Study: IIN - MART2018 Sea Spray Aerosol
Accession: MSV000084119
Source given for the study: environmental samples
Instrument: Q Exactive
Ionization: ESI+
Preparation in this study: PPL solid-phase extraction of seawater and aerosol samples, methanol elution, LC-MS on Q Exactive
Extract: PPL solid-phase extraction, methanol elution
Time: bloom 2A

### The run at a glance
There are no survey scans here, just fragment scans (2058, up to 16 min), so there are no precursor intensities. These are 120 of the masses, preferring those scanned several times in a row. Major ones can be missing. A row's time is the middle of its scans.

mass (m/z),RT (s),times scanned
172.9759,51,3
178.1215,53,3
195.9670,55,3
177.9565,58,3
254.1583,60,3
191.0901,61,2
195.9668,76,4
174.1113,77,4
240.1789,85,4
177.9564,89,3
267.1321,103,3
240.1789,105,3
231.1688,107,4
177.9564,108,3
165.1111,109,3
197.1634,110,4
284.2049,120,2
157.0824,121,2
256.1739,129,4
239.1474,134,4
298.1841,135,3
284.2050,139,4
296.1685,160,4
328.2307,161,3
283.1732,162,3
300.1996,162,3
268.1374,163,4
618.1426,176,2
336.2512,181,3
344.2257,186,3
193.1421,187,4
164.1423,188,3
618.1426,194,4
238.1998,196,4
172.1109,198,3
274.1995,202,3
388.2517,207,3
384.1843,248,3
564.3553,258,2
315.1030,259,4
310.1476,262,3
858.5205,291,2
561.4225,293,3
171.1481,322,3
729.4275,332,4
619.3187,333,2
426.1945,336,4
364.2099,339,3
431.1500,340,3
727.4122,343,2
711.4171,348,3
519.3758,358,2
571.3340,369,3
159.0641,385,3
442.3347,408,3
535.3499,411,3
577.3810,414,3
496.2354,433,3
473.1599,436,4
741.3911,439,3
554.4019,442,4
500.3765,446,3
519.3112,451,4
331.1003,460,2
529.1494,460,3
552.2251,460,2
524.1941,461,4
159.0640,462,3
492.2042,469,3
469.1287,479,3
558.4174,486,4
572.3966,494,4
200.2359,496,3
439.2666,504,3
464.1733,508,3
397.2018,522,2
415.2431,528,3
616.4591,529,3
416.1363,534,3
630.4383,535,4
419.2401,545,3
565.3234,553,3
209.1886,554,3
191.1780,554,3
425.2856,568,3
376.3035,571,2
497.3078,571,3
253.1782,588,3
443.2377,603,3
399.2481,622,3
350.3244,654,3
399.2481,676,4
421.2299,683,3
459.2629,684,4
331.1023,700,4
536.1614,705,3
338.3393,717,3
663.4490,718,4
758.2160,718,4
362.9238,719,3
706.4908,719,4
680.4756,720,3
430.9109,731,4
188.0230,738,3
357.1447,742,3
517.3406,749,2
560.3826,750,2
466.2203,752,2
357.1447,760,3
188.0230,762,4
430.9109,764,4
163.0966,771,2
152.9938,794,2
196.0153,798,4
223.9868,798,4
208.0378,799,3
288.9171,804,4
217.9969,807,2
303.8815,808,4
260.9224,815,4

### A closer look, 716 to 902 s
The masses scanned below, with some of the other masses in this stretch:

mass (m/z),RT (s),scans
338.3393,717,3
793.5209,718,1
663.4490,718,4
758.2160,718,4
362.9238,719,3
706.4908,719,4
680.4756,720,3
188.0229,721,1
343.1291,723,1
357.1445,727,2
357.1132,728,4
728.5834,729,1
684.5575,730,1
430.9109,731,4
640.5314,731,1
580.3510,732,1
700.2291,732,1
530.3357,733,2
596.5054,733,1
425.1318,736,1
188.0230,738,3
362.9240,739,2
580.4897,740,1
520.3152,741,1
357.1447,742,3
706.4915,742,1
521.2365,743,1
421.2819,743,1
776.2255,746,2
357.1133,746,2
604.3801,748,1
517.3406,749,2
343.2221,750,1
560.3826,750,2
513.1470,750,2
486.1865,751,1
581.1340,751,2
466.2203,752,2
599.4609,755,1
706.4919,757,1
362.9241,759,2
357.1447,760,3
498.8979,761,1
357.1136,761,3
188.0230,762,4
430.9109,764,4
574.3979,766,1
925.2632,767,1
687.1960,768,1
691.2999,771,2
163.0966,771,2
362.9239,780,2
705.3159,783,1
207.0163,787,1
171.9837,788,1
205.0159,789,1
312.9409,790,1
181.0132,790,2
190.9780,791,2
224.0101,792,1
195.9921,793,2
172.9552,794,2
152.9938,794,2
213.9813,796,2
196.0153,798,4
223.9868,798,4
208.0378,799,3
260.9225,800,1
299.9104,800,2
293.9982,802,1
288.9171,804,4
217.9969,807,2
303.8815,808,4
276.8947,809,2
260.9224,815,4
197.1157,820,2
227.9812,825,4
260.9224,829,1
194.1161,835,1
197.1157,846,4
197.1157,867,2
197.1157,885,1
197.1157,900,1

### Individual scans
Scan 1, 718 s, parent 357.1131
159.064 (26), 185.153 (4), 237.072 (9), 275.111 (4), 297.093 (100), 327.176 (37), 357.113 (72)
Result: C14H22NaO9+; most likely C14H22O9 as [M+Na]+. No structure assigned. (p = 0.99).
Peak assignments: 357.113 C14H22NaO9+ precursor; 297.093 C12H18NaO7+; 275.111 C12H19O7+; 237.072 C10H14NaO5+; 185.153 C11H21O2+; 159.064 C7H11O4+
Possible structures for C14H22O9 [M+Na]+ (probability): [2-acetyloxy-3-(2,3-diacetyloxypropoxy)propyl] acetate, CC(=O)OCC(COCC(COC(C)=O)OC(C)=O)OC(C)=O (0.37); CC(=O)OCC(COC(C)=O)OC(COC(C)=O)COC(C)=O (0.12); CC(=O)OCC(COC(C)=O)OCC(COC(C)=O)OC(C)=O (0.09); CC(=O)OC(OC(C)=O)C(C)OC(C)C(OC(C)=O)OC(C)=O (0.03); something else (0.39)

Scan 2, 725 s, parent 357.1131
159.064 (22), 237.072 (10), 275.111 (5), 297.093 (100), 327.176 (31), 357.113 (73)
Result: C14H22NaO9+; most likely C14H22O9 as [M+Na]+. No structure assigned. (p = 1.00).
Peak assignments: 357.113 C14H22NaO9+ precursor; 297.093 C12H18NaO7+; 275.111 C12H19O7+; 237.072 C10H14NaO5+; 159.064 C7H11O4+
Possible structures for C14H22O9 [M+Na]+ (probability): [2-acetyloxy-3-(2,3-diacetyloxypropoxy)propyl] acetate, CC(=O)OCC(COCC(COC(C)=O)OC(C)=O)OC(C)=O (0.37); CC(=O)OCC(COC(C)=O)OC(COC(C)=O)COC(C)=O (0.12); CC(=O)OCC(COC(C)=O)OCC(COC(C)=O)OC(C)=O (0.09); CC(=O)OC(OC(C)=O)C(C)OC(C)C(OC(C)=O)OC(C)=O (0.03); something else (0.39)

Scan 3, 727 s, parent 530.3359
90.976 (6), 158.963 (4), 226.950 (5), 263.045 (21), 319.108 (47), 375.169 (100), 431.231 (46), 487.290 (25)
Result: Tentative formulas, best first: C31H49NO4P+ 0.33. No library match.

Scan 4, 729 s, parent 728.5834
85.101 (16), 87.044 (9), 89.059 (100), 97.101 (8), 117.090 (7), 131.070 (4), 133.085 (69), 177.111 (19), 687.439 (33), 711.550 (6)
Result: [M+NH4]+ of C38H78O11; a weak lead is CCCCCCCCCCCCCCCCCCOCCOCCOCCOCCOCCOCCOCCOCCOCCOCCO or something close to it. (p = 0.51). Class: Organooxygen compounds.
Peak assignments: 131.070 C6H11O3+; 117.090 C6H13O2+; 97.101 C7H13+; 87.044 C4H7O2+; 85.101 C6H13+

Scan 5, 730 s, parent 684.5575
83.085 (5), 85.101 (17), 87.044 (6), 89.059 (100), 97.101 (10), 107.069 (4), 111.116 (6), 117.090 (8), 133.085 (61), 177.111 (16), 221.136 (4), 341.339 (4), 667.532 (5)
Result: [M+NH4]+ of C36H74O10; a weak lead is CCCCCCCCCCCCCCCCCCOCCOCCOCCOCCOCCOCCOCCOCCOCCO or something close to it. (p = 0.53). Class: Organooxygen compounds.
Peak assignments: 667.532 C36H75O10+; 341.339 C22H45O2+; 117.090 C6H13O2+; 111.116 C8H15+; 107.069 C4H11O3+; 97.101 C7H13+; 87.044 C4H7O2+; 85.101 C6H13+; 83.085 C6H11+

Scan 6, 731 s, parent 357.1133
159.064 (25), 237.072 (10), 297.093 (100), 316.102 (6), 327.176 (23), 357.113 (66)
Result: C14H22NaO9+; most likely C14H22O9 as [M+Na]+. No structure assigned. (p = 1.00).
Peak assignments: 357.113 C14H22NaO9+ precursor; 297.093 C12H18NaO7+; 237.072 C10H14NaO5+; 159.064 C7H11O4+
Possible structures for C14H22O9 [M+Na]+ (probability): [2-acetyloxy-3-(2,3-diacetyloxypropoxy)propyl] acetate, CC(=O)OCC(COCC(COC(C)=O)OC(C)=O)OC(C)=O (0.37); CC(=O)OCC(COC(C)=O)OC(COC(C)=O)COC(C)=O (0.12); CC(=O)OCC(COC(C)=O)OCC(COC(C)=O)OC(C)=O (0.09); CC(=O)OC(OC(C)=O)C(C)OC(C)C(OC(C)=O)OC(C)=O (0.03); something else (0.39)

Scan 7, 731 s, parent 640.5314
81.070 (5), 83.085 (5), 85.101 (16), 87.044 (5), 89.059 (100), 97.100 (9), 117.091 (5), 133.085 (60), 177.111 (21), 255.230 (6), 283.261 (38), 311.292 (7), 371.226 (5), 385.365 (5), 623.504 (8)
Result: [M+NH4]+ of C34H70O9; a weak lead is CCCCCCCCCCCCCCCCCCOCCOCCOCCOCCOCCOCCOCCOCCO or something close to it. (p = 0.52). Class: Organooxygen compounds.
Peak assignments: 623.504 C34H71O9+; 311.292 C20H39O2+; 283.261 C18H35O2+; 255.230 C16H31O2+; 117.091 C6H13O2+; 97.100 C7H13+; 87.044 C4H7O2+; 85.101 C6H13+; 83.085 C6H11+; 81.070 C6H9+
Possible structures for C34H70O9 [M+NH4]+ (probability): CCCCCCCCCCCCCCCCCCOCCOCCOCCOCCOCCOCCOCCOCCO (0.37); something else (0.63)

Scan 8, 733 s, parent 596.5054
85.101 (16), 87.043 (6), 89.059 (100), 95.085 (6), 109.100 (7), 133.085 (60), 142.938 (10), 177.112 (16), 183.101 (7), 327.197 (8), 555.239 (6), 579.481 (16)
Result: [M+NH4]+ of C32H66O8; a weak lead is CCCCCCCCCCCCCCCCCCOCCOCCOCCOCCOCCOCCOCCO or something close to it. (p = 0.56).
Peak assignments: 579.481 C32H67O8+; 183.101 C10H15O3+; 109.100 C8H13+; 95.085 C7H11+; 87.043 C4H7O2+; 85.101 C6H13+

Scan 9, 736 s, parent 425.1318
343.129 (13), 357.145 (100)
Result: Tentative formulas, best first: C25H22NaO5+ 0.20. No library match.

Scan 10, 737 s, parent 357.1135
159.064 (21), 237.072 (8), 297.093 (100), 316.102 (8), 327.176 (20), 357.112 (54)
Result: C14H22NaO9+; most likely C14H22O9 as [M+Na]+. No structure assigned. (p = 1.00).
Peak assignments: 357.112 C14H22NaO9+ precursor; 297.093 C12H18NaO7+; 237.072 C10H14NaO5+; 159.064 C7H11O4+
Possible structures for C14H22O9 [M+Na]+ (probability): [2-acetyloxy-3-(2,3-diacetyloxypropoxy)propyl] acetate, CC(=O)OCC(COCC(COC(C)=O)OC(C)=O)OC(C)=O (0.37); CC(=O)OCC(COC(C)=O)OC(COC(C)=O)COC(C)=O (0.12); CC(=O)OCC(COC(C)=O)OCC(COC(C)=O)OC(C)=O (0.09); CC(=O)OC(OC(C)=O)C(C)OC(C)C(OC(C)=O)OC(C)=O (0.03); something else (0.39)

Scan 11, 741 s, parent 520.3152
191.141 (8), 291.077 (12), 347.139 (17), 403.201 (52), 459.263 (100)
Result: Tentative formulas, best first: C29H47NO5P+ 0.42. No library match.

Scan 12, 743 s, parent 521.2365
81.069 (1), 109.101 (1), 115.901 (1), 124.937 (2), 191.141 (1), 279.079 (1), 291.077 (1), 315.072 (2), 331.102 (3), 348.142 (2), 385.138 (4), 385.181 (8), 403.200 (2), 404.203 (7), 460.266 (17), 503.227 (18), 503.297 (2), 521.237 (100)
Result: Losses from the precursor: H2O to 503.227. By mass alone: 109.101 C8H13+. No confident formula. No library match.

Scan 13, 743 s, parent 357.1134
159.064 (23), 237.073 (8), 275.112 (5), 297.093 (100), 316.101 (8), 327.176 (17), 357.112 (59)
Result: C14H22NaO9+; most likely C14H22O9 as [M+Na]+. No structure assigned. (p = 0.99).
Peak assignments: 357.112 C14H22NaO9+ precursor; 297.093 C12H18NaO7+; 237.073 C10H14NaO5+; 159.064 C7H11O4+
Possible structures for C14H22O9 [M+Na]+ (probability): [2-acetyloxy-3-(2,3-diacetyloxypropoxy)propyl] acetate, CC(=O)OCC(COCC(COC(C)=O)OC(C)=O)OC(C)=O (0.37); CC(=O)OCC(COC(C)=O)OC(COC(C)=O)COC(C)=O (0.12); CC(=O)OCC(COC(C)=O)OCC(COC(C)=O)OC(C)=O (0.09); CC(=O)OC(OC(C)=O)C(C)OC(C)C(OC(C)=O)OC(C)=O (0.03); something else (0.39)

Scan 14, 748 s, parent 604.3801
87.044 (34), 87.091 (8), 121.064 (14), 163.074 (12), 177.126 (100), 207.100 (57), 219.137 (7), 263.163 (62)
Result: Likely Cc1cc(CCC(=O)OCCOCCOCCOC(=O)CCc2cc(C)c(O)c(C(C)(C)C)c2)cc(C(C)(C)C)c1O (C34H50O8, [M+NH4]+). (p = 0.84). Class: Benzene and substituted derivatives.
Peak assignments: 263.163 C16H23O3+ (*CCOC(=O)CCc1cc(C)c(O)c(C(C)(C)C)c1); 219.137 C14H19O2+ (*C(=O)CCc1cc(C)c(O)c(C(C)(C)C)c1); 207.100 C12H15O3+; 177.126 C12H17O+ (*Cc1cc(C)c(O)c(C(C)(C)C)c1); 163.074 C10H11O2+; 121.064 C8H9O+; 87.044 C4H7O2+
Possible structures for C34H50O8 [M+NH4]+ (probability): Cc1cc(CCC(=O)OCCOCCOCCOC(=O)CCc2cc(C)c(O)c(C(C)(C)C)c2)cc(C(C)(C)C)c1O (0.84); something else (0.16)

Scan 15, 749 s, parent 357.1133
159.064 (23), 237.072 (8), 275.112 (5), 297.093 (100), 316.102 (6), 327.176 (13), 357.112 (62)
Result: C14H22NaO9+; most likely C14H22O9 as [M+Na]+. No structure assigned. (p = 0.99).
Peak assignments: 357.112 C14H22NaO9+ precursor; 297.093 C12H18NaO7+; 275.112 C12H19O7+; 237.072 C10H14NaO5+; 159.064 C7H11O4+
Possible structures for C14H22O9 [M+Na]+ (probability): [2-acetyloxy-3-(2,3-diacetyloxypropoxy)propyl] acetate, CC(=O)OCC(COCC(COC(C)=O)OC(C)=O)OC(C)=O (0.37); CC(=O)OCC(COC(C)=O)OC(COC(C)=O)COC(C)=O (0.12); CC(=O)OCC(COC(C)=O)OCC(COC(C)=O)OC(C)=O (0.09); CC(=O)OC(OC(C)=O)C(C)OC(C)C(OC(C)=O)OC(C)=O (0.03); something else (0.39)

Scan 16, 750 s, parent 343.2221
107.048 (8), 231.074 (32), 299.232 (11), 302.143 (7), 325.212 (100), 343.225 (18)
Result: Tentative composition C20H32NaO3+. (p = 0.83).
Peak assignments: 343.225 C20H32NaO3+ precursor; 325.212 C20H30NaO2+; 299.232 C19H32NaO+; 107.048 C7H7O+

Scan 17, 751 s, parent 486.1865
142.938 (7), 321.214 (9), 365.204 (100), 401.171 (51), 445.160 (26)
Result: Tentative formulas, best first: C23H37NO4PS2+ 0.09. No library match.

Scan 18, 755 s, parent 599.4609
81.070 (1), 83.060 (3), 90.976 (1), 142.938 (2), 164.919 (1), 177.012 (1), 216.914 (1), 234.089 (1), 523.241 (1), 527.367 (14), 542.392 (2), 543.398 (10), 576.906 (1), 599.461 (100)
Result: Losses from the precursor: C4H8 to 543.398. By mass alone: 83.060 C4H7N2+, 81.070 C6H9+. No confident formula. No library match.

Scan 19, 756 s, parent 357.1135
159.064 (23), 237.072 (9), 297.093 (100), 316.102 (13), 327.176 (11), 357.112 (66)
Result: C14H22NaO9+; most likely C14H22O9 as [M+Na]+. No structure assigned. (p = 0.99).
Peak assignments: 357.112 C14H22NaO9+ precursor; 297.093 C12H18NaO7+; 237.072 C10H14NaO5+; 159.064 C7H11O4+
Possible structures for C14H22O9 [M+Na]+ (probability): [2-acetyloxy-3-(2,3-diacetyloxypropoxy)propyl] acetate, CC(=O)OCC(COCC(COC(C)=O)OC(C)=O)OC(C)=O (0.37); CC(=O)OCC(COC(C)=O)OC(COC(C)=O)COC(C)=O (0.12); CC(=O)OCC(COC(C)=O)OCC(COC(C)=O)OC(C)=O (0.09); CC(=O)OC(OC(C)=O)C(C)OC(C)C(OC(C)=O)OC(C)=O (0.03); something else (0.39)

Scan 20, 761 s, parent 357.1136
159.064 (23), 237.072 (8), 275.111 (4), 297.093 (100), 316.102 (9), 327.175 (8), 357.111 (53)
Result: C14H22NaO9+; most likely C14H22O9 as [M+Na]+. No structure assigned. (p = 0.99).
Peak assignments: 357.111 C14H22NaO9+ precursor; 297.093 C12H18NaO7+; 275.111 C12H19O7+; 237.072 C10H14NaO5+; 159.064 C7H11O4+
Possible structures for C14H22O9 [M+Na]+ (probability): [2-acetyloxy-3-(2,3-diacetyloxypropoxy)propyl] acetate, CC(=O)OCC(COCC(COC(C)=O)OC(C)=O)OC(C)=O (0.37); CC(=O)OCC(COC(C)=O)OC(COC(C)=O)COC(C)=O (0.12); CC(=O)OCC(COC(C)=O)OCC(COC(C)=O)OC(C)=O (0.09); CC(=O)OC(OC(C)=O)C(C)OC(C)C(OC(C)=O)OC(C)=O (0.03); something else (0.39)

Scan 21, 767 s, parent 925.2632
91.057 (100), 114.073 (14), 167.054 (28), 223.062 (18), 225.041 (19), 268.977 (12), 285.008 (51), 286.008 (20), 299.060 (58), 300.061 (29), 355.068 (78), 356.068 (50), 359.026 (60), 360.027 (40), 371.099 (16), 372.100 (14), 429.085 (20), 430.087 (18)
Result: Reads as siloxane background ion. (p = 0.95)

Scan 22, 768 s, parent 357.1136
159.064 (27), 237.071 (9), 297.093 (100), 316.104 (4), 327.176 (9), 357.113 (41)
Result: C14H22NaO9+; most likely C14H22O9 as [M+Na]+. No structure assigned. (p = 0.99).
Peak assignments: 357.113 C14H22NaO9+ precursor; 297.093 C12H18NaO7+; 237.071 C10H14NaO5+; 159.064 C7H11O4+
Possible structures for C14H22O9 [M+Na]+ (probability): [2-acetyloxy-3-(2,3-diacetyloxypropoxy)propyl] acetate, CC(=O)OCC(COCC(COC(C)=O)OC(C)=O)OC(C)=O (0.37); CC(=O)OCC(COC(C)=O)OC(COC(C)=O)COC(C)=O (0.12); CC(=O)OCC(COC(C)=O)OCC(COC(C)=O)OC(C)=O (0.09); CC(=O)OC(OC(C)=O)C(C)OC(C)C(OC(C)=O)OC(C)=O (0.03); something else (0.39)

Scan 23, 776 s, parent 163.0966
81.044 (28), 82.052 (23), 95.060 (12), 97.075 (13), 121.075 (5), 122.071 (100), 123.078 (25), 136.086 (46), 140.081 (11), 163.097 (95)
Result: The ion is C8H11N4+. (p = 1.00).
Peak assignments: 163.097 C8H11N4+ precursor; 136.086 C7H10N3+; 123.078 C6H9N3+•; 122.071 C6H8N3+; 121.075 C7H9N2+; 97.075 C5H9N2+; 95.060 C5H7N2+; 81.044 C4H5N2+

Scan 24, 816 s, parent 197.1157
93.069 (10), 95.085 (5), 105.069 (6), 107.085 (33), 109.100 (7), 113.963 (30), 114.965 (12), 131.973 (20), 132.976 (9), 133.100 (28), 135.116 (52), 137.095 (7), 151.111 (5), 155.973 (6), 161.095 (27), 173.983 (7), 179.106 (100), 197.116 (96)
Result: C11H16O3, [M+H]+: Loliolide or an isomer (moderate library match). CC1(C)CC(O)CC2(C)OC(=O)C=C12.
Peak assignments: 197.116 C11H17O3+ precursor; 179.106 C11H15O2+; 161.095 C11H13O+; 151.111 C10H15O+; 137.095 C9H13O+; 135.116 C10H15+; 133.100 C10H13+; 109.100 C8H13+; 107.085 C8H11+; 105.069 C8H9+; 95.085 C7H11+; 93.069 C7H9+

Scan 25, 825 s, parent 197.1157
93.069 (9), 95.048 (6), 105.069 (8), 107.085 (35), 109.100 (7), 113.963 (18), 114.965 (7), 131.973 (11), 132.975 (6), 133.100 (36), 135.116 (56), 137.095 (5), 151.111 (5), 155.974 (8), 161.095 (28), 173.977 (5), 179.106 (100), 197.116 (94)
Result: Loliolide, C11H16O3, [M+H]+, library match (level 2). SMILES CC1(C)CC(O)CC2(C)OC(=O)C=C12. (Benzofurans).
Peak assignments: 197.116 C11H17O3+ precursor; 179.106 C11H15O2+; 161.095 C11H13O+; 151.111 C10H15O+; 137.095 C9H13O+; 135.116 C10H15+; 133.100 C10H13+; 109.100 C8H13+; 107.085 C8H11+; 105.069 C8H9+; 95.048 C6H7O+; 93.069 C7H9+

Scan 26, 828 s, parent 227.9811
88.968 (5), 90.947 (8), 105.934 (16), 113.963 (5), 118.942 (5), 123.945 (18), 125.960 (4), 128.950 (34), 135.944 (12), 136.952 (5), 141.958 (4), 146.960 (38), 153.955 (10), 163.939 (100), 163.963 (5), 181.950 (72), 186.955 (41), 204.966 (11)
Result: Reads as inorganic or metal-containing ion. (p = 0.80)

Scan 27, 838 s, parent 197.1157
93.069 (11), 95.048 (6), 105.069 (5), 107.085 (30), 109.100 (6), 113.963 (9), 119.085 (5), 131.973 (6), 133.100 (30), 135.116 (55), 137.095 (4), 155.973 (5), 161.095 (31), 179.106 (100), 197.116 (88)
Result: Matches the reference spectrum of Loliolide. Formula C11H16O3, ion [M+H]+, structure CC1(C)CC(O)CC2(C)OC(=O)C=C12.
Peak assignments: 197.116 C11H17O3+ precursor; 179.106 C11H15O2+; 161.095 C11H13O+; 137.095 C9H13O+; 135.116 C10H15+; 133.100 C10H13+; 119.085 C9H11+; 109.100 C8H13+; 107.085 C8H11+; 105.069 C8H9+; 95.048 C6H7O+; 93.069 C7H9+

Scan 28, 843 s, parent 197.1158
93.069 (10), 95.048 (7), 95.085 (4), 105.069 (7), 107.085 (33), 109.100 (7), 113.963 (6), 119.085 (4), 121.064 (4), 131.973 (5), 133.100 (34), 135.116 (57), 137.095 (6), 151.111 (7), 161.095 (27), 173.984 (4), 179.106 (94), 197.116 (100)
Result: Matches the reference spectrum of Loliolide. Formula C11H16O3, ion [M+H]+, structure CC1(C)CC(O)CC2(C)OC(=O)C=C12.
Peak assignments: 197.116 C11H17O3+ precursor; 179.106 C11H15O2+; 161.095 C11H13O+; 151.111 C10H15O+; 137.095 C9H13O+; 135.116 C10H15+; 133.100 C10H13+; 121.064 C8H9O+; 119.085 C9H11+; 109.100 C8H13+; 107.085 C8H11+; 105.069 C8H9+; 95.085 C7H11+; 95.048 C6H7O+; 93.069 C7H9+

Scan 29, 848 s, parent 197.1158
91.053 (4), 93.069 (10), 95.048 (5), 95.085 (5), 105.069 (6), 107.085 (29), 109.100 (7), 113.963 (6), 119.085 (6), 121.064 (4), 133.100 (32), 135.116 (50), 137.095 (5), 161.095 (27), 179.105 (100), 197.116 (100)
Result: C11H16O3, seen as [M+H]+. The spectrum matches Loliolide, CC1(C)CC(O)CC2(C)OC(=O)C=C12 (MSI level 2).
Peak assignments: 197.116 C11H17O3+ precursor; 179.105 C11H15O2+; 161.095 C11H13O+; 137.095 C9H13O+; 135.116 C10H15+; 133.100 C10H13+; 121.064 C8H9O+; 119.085 C9H11+; 109.100 C8H13+; 107.085 C8H11+; 105.069 C8H9+; 95.085 C7H11+; 95.048 C6H7O+; 93.069 C7H9+; 91.053 C7H7+

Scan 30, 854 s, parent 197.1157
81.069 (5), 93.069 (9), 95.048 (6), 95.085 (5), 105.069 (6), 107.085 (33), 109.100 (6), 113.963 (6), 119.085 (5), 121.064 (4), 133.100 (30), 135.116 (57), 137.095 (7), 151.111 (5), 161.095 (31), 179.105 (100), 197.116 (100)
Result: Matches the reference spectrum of Loliolide. Formula C11H16O3, ion [M+H]+, structure CC1(C)CC(O)CC2(C)OC(=O)C=C12.
Peak assignments: 197.116 C11H17O3+ precursor; 179.105 C11H15O2+; 161.095 C11H13O+; 151.111 C10H15O+; 137.095 C9H13O+; 135.116 C10H15+; 133.100 C10H13+; 121.064 C8H9O+; 119.085 C9H11+; 109.100 C8H13+; 107.085 C8H11+; 105.069 C8H9+; 95.085 C7H11+; 95.048 C6H7O+; 93.069 C7H9+; 81.069 C6H9+

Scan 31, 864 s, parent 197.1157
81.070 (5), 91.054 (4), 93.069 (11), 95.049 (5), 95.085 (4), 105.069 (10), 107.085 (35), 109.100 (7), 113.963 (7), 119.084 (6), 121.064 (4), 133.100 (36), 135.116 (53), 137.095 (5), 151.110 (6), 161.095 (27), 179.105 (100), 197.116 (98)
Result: Loliolide, C11H16O3, [M+H]+, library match (level 2). SMILES C1=C2C(C)(C)CC(O)CC2(C)OC1=O.
Peak assignments: 197.116 C11H17O3+ precursor; 179.105 C11H15O2+; 161.095 C11H13O+; 151.110 C10H15O+; 137.095 C9H13O+; 135.116 C10H15+; 133.100 C10H13+; 121.064 C8H9O+; 119.084 C9H11+; 109.100 C8H13+; 107.085 C8H11+; 105.069 C8H9+; 95.085 C7H11+; 95.049 C6H7O+; 93.069 C7H9+; 91.054 C7H7+; 81.070 C6H9+

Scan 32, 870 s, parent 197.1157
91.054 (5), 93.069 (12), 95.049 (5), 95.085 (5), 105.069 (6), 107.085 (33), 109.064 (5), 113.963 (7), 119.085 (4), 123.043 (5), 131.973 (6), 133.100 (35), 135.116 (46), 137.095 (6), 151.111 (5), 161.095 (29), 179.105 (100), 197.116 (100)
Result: Loliolide, C11H16O3, [M+H]+, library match (level 2). SMILES CC1(C)CC(O)CC2(C)OC(=O)C=C12.
Peak assignments: 197.116 C11H17O3+ precursor; 179.105 C11H15O2+; 161.095 C11H13O+; 151.111 C10H15O+; 137.095 C9H13O+; 135.116 C10H15+; 133.100 C10H13+; 123.043 C7H7O2+; 119.085 C9H11+; 109.064 C7H9O+; 107.085 C8H11+; 105.069 C8H9+; 95.085 C7H11+; 95.049 C6H7O+; 93.069 C7H9+; 91.054 C7H7+

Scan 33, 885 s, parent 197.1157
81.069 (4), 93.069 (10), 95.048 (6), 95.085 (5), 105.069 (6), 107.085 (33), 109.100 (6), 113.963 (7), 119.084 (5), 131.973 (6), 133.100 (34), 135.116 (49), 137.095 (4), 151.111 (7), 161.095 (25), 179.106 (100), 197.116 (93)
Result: Neutral formula C11H16O3 ([M+H]+); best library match Loliolide, SMILES CC1(C)CC(O)CC2(C)OC(=O)C=C12.
Peak assignments: 197.116 C11H17O3+ precursor; 179.106 C11H15O2+; 161.095 C11H13O+; 151.111 C10H15O+; 137.095 C9H13O+; 135.116 C10H15+; 133.100 C10H13+; 119.084 C9H11+; 109.100 C8H13+; 107.085 C8H11+; 105.069 C8H9+; 95.085 C7H11+; 95.048 C6H7O+; 93.069 C7H9+; 81.069 C6H9+

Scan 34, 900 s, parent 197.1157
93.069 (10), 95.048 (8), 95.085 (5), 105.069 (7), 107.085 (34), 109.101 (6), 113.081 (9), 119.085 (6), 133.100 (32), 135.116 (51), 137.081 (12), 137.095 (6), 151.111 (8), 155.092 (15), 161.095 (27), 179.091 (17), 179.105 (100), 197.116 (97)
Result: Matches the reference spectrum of Loliolide. Formula C11H16O3, ion [M+H]+, structure CC1(C)CC(O)CC2(C)OC(=O)C=C12. Compound class: Benzofurans.
Peak assignments: 197.116 C11H17O3+ precursor; 179.105 C11H15O2+; 161.095 C11H13O+; 151.111 C10H15O+; 137.095 C9H13O+; 135.116 C10H15+; 133.100 C10H13+; 119.085 C9H11+; 109.101 C8H13+; 107.085 C8H11+; 105.069 C8H9+; 95.085 C7H11+; 95.048 C6H7O+; 93.069 C7H9+

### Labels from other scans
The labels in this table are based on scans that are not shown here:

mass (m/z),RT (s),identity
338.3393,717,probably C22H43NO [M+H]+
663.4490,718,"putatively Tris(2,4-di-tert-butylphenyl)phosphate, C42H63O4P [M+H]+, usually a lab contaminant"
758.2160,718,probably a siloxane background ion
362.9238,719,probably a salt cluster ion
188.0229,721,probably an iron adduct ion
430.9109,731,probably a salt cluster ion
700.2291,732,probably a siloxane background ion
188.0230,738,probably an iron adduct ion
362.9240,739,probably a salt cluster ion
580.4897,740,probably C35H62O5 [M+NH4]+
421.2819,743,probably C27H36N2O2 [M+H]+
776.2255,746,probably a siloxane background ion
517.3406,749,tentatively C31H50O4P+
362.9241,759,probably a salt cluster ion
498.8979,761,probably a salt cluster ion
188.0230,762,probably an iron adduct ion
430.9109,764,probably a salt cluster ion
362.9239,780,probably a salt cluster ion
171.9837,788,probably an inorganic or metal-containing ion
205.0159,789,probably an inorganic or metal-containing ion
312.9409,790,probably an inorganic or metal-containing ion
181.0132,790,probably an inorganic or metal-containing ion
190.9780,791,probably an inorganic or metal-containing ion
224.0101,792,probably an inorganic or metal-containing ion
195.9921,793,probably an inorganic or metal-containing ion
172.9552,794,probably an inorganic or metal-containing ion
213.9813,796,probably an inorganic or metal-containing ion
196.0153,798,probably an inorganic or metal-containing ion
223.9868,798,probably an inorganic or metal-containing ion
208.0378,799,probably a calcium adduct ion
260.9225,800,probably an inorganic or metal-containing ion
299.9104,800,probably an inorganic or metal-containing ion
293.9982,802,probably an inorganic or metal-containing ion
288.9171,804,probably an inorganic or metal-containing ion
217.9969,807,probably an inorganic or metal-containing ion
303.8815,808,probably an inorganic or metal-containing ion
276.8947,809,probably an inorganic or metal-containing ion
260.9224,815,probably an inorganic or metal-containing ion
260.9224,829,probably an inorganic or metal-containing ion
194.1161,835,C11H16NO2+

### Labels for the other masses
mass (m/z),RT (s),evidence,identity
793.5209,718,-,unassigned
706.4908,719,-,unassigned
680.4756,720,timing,"probably [M+NH4]+ of the molecule that gives 663.4490 (putatively Tris(2,4-di-tert-butylphenyl)phosphate), usually a lab contaminant"
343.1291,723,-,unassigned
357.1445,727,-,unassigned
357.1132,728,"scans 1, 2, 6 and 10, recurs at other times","probably C14H22O9 [M+Na]+ (perhaps background, or a peak's tail)"
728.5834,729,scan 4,"tentatively CCCCCCCCCCCCCCCCCCOCCOCCOCCOCCOCCOCCOCCOCCOCCOCCO or an isomer, C38H78O11 [M+NH4]+, usually a lab contaminant"
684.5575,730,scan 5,"tentatively CCCCCCCCCCCCCCCCCCOCCOCCOCCOCCOCCOCCOCCOCCOCCO or an isomer, C36H74O10 [M+NH4]+, usually a lab contaminant"
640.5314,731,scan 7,"tentatively CCCCCCCCCCCCCCCCCCOCCOCCOCCOCCOCCOCCOCCOCCO or an isomer, C34H70O9 [M+NH4]+, usually a lab contaminant"
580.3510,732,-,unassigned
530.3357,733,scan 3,unassigned
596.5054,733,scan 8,"tentatively CCCCCCCCCCCCCCCCCCOCCOCCOCCOCCOCCOCCOCCO or an isomer, C32H66O8 [M+NH4]+, usually a lab contaminant"
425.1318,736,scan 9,unassigned
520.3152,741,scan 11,unassigned
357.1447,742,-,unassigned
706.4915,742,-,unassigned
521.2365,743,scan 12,unassigned
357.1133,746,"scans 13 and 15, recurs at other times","probably C14H22O9 [M+Na]+ (perhaps background, or a peak's tail)"
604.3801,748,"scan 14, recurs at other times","likely Cc1cc(CCC(=O)OCCOCCOCCOC(=O)CCc2cc(C)c(O)c(C(C)(C)C)c2)cc(C(C)(C)C)c1O, C34H50O8 [M+NH4]+, usually a lab contaminant (perhaps background, or a peak's tail)"
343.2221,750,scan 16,tentatively C20H32NaO3+
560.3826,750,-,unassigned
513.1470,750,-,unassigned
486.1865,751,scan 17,unassigned
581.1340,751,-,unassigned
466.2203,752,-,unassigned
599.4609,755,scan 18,unassigned
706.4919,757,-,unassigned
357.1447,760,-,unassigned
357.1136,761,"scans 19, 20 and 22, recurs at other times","probably C14H22O9 [M+Na]+ (perhaps background, or a peak's tail)"
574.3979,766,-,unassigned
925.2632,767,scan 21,probably a siloxane background ion
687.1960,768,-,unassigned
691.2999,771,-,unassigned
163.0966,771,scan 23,C8H11N4+
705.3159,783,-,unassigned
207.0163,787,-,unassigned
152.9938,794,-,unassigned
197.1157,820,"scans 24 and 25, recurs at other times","putatively Loliolide, C11H16O3 [M+H]+ (perhaps background, or a peak's tail)"
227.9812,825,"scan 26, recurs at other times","probably an inorganic or metal-containing ion (perhaps background, or a peak's tail)"
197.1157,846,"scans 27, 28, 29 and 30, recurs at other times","putatively Loliolide, C11H16O3 [M+H]+ (perhaps background, or a peak's tail)"
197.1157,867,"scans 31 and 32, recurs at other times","putatively Loliolide, C11H16O3 [M+H]+ (perhaps background, or a peak's tail)"
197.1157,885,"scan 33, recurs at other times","putatively Loliolide, C11H16O3 [M+H]+ (perhaps background, or a peak's tail)"
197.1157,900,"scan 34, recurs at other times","putatively Loliolide, C11H16O3 [M+H]+ (perhaps background, or a peak's tail)"

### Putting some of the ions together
- At 718 s, 2 masses probably come from one molecule, putatively Tris(2,4-di-tert-butylphenyl)phosphate (C42H63O4P), usually a lab contaminant: 663.4490 [M+H]+ and 680.4756 [M+NH4]+.